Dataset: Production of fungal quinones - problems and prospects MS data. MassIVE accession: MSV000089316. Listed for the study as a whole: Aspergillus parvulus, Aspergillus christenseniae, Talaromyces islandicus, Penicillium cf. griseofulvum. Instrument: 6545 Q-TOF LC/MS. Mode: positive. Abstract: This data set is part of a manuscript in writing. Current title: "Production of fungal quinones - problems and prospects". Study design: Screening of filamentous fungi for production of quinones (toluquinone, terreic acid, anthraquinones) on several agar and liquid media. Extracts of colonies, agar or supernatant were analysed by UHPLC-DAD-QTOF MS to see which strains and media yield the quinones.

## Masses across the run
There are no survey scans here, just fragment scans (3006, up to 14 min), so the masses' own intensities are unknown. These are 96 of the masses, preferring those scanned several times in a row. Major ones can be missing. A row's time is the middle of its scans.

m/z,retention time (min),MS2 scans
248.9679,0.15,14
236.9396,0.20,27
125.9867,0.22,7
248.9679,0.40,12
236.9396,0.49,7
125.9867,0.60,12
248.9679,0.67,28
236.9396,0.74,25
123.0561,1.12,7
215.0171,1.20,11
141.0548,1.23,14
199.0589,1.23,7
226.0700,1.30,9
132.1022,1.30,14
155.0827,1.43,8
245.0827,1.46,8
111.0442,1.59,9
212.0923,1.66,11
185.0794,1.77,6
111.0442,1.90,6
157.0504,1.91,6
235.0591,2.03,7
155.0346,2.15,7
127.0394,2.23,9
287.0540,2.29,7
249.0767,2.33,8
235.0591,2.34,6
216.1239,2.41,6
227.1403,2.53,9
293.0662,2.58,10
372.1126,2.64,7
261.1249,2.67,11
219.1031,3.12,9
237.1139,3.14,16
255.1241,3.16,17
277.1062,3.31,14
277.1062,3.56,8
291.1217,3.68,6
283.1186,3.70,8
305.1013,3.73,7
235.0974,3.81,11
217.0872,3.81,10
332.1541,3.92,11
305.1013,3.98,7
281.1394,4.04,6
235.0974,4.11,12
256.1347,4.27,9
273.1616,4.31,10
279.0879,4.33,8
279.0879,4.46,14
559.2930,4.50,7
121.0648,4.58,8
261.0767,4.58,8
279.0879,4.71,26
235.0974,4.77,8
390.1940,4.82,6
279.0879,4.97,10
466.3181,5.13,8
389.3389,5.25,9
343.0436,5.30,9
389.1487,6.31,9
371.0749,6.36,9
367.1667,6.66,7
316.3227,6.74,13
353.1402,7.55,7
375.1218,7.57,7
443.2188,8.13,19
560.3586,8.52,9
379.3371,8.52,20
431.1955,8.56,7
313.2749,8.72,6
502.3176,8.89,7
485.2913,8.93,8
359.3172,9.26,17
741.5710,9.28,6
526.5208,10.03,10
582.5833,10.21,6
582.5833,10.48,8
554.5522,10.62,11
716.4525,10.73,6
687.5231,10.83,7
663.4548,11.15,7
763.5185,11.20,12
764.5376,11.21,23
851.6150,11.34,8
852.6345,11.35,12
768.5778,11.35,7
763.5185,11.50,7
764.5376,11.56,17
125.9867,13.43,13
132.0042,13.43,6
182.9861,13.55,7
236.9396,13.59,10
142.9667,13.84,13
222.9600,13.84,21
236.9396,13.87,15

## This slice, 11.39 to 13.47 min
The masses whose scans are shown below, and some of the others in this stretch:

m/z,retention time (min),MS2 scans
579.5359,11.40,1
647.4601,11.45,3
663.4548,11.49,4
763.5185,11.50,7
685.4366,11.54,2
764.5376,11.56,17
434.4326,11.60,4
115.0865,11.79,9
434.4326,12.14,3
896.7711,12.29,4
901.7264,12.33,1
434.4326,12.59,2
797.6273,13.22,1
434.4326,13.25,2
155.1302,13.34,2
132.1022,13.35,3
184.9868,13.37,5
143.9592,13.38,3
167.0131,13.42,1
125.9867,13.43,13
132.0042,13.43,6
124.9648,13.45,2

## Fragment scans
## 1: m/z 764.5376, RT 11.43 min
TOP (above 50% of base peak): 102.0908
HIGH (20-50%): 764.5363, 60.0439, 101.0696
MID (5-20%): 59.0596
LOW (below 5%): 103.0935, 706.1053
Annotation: Low-mass fragments fit 101.0696 C4H9N2O+, 60.0439 C2H6NO+, 59.0596 C2H7N2+. No formula scored well. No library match.

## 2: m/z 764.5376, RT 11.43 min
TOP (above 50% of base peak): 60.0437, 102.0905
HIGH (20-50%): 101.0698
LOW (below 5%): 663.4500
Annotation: Low-mass fragments fit 101.0698 C4H9N2O+, 60.0437 C2H6NO+. No formula scored well. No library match.

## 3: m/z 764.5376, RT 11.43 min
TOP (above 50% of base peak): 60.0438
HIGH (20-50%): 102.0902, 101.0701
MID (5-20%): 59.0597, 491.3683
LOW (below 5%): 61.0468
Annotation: Low-mass fragments fit 101.0701 C4H9N2O+, 60.0438 C2H6NO+, 59.0597 C2H7N2+. No formula scored well. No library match.

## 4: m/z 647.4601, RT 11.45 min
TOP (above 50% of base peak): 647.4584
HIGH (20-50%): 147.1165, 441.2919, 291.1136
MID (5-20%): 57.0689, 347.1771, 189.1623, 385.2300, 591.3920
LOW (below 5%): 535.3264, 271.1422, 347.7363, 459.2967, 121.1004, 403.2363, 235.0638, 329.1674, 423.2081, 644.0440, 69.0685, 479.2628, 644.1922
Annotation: Tentatively Irgafos 168, CC(C)(C)c1ccc(OP(Oc2ccc(C(C)(C)C)cc2C(C)(C)C)Oc2ccc(C(C)(C)C)cc2C(C)(C)C)c(C(C)(C)C)c1 (C42H63O3P, [M+H]+). Confidence 0.59. Class: Benzene and substituted derivatives.
Structure candidates for C42H63O3P [M+H]+, most likely first:
Irgafos 168, CC(C)(C)c1ccc(OP(Oc2ccc(C(C)(C)C)cc2C(C)(C)C)Oc2ccc(C(C)(C)C)cc2C(C)(C)C)c(C(C)(C)C)c1: 0.59
tris(3,5-ditert-butylphenyl) phosphite, CC(C)(C)c1cc(OP(Oc2cc(C(C)(C)C)cc(C(C)(C)C)c2)Oc2cc(C(C)(C)C)cc(C(C)(C)C)c2)cc(C(C)(C)C)c1: 0.04
other: 0.37
Peak assignments:
m/z 57.0689 C4H9+
m/z 121.1004 C9H13+
m/z 147.1165 C11H15+
m/z 189.1623 C14H21+
m/z 291.1136 C16H20O3P+
m/z 403.2363 C24H36O3P+
m/z 423.2081 C26H32O3P+
m/z 591.3920 C38H56O3P+ loss of C4H8
m/z 647.4584 C42H64O3P+ precursor

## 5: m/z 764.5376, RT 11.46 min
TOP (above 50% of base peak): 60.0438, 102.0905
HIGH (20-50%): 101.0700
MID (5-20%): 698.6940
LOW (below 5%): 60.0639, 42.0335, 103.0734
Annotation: Low-mass fragments fit 101.0700 C4H9N2O+, 60.0438 C2H6NO+. No formula scored well. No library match.

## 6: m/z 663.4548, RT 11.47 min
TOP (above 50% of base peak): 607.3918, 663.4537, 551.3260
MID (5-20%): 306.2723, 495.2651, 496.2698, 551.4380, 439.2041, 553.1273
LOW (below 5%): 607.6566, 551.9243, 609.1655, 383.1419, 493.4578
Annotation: C42H63O4P, [M+H]+: Tris(2,4-di-tert-butylphenyl)phosphate or an isomer (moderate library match). CC(C)(C)c1ccc(OP(=O)(Oc2ccc(C(C)(C)C)cc2C(C)(C)C)Oc2ccc(C(C)(C)C)cc2C(C)(C)C)c(C(C)(C)C)c1.
Peak assignments:
m/z 439.2041 C26H32O4P+
m/z 495.2651 C30H40O4P+
m/z 551.3260 C34H48O4P+
m/z 607.3918 C38H56O4P+ loss of C4H8
m/z 663.4537 C42H64O4P+ precursor

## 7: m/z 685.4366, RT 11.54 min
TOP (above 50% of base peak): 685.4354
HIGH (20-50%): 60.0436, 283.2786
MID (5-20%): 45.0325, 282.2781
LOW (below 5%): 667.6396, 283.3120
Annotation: Elutes with scan 6, and together they fit one molecule, C42H63O4P, as [M+H]+ there and [M+Na]+ here. The ion is then C42H63NaO4P+.

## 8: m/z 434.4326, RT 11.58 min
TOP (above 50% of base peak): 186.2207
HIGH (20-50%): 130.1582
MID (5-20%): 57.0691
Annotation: Low-mass fragments fit 130.1582 C8H20N+, 57.0691 C4H9+. No formula scored well. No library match.

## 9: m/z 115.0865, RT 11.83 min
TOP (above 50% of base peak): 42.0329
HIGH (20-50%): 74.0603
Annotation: Ion formula probably C5H11N2O+. Confidence 0.72.
Peak assignments:
m/z 42.0329 C2H4N+ loss of C3H7NO
m/z 74.0603 C3H8NO+ loss of C2H3N

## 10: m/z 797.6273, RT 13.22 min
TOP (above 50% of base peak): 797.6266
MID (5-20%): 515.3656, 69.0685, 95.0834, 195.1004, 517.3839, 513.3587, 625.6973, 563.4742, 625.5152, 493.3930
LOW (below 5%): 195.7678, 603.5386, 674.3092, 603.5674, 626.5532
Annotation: Ion formula probably C48H86NaO7+.
Peak assignments:
m/z 195.1004 C11H15O3+
m/z 515.3656 C30H52NaO5+
m/z 563.4742 C37H64NaO2+
m/z 797.6266 C48H86NaO7+ precursor

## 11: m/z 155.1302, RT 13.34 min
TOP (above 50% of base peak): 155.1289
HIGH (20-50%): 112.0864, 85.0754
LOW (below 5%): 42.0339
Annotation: Tentatively 1,3,6,8-tetrazatricyclo[4.3.1.13,8]undecane, C1CN2CN3CN1CN(C2)C3 or a related isomer (C7H14N4, [M+H]+). Confidence 0.50.
Structure candidates, most likely first:
1,3,6,8-tetrazatricyclo[4.3.1.13,8]undecane, C1CN2CN3CN1CN(C2)C3 as [M+H]+: 0.39
2-methyl-1,3,5,7-tetrazatricyclo[3.3.1.13,7]decane, CC1N2CN3CN(C2)CN1C3 as [M+H]+: 0.08
1-methyl-3,5,7-triaza-1-azoniatricyclo[3.3.1.13,7]decane, C[N+]12CN3CN(CN(C3)C1)C2 as [M]+: 0.05
other: 0.48
Peak assignments:
m/z 85.0754 C4H9N2+ loss of C3H6N2
m/z 112.0864 C5H10N3+ loss of C2H5N
m/z 155.1289 C7H15N4+ precursor

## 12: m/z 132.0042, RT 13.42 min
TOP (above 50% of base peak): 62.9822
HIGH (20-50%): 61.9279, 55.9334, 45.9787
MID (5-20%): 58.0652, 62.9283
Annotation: Reads as inorganic or metal-containing ion. Confidence 0.80.

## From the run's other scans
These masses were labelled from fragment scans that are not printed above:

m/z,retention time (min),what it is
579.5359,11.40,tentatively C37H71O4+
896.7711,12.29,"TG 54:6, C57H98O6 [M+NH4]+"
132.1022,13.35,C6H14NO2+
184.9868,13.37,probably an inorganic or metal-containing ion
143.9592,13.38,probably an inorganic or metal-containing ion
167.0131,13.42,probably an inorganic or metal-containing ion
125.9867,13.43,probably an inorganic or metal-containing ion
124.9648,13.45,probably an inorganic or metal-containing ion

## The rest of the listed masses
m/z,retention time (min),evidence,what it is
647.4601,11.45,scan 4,"tentatively Irgafos 168, C42H63O3P [M+H]+, usually a lab contaminant"
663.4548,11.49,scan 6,"tentatively Tris(2,4-di-tert-butylphenyl)phosphate or an isomer, C42H63O4P [M+H]+, usually a lab contaminant"
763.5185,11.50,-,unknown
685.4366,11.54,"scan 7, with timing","probably [M+Na]+ of the molecule that gives 663.4548 (tentatively Tris(2,4-di-tert-butylphenyl)phosphate or an isomer), usually a lab contaminant"
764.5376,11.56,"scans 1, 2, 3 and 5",unknown
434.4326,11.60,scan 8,unknown
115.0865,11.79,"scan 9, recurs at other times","tentatively C5H11N2O+ (perhaps background, or a peak's tail)"
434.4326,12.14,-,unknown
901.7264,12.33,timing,probably [M+Na]+ of the molecule that gives 896.7711 (TG 54:6)
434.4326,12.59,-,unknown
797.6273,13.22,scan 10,tentatively C48H86NaO7+
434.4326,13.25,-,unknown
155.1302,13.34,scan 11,"tentatively 1,3,6,8-tetrazatricyclo[4.3.1.13,8]undecane or an isomer, C7H14N4 [M+H]+, usually a lab contaminant"
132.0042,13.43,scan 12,probably an inorganic or metal-containing ion

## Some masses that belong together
- At 11.49 min, 2 masses probably come from one molecule, tentatively Tris(2,4-di-tert-butylphenyl)phosphate or an isomer (C42H63O4P), usually a lab contaminant: 663.4548 [M+H]+ and 685.4366 [M+Na]+.
- At 12.29 min, 2 masses probably come from one molecule, TG 54:6 (C57H98O6): 896.7711 [M+NH4]+ and 901.7264 [M+Na]+.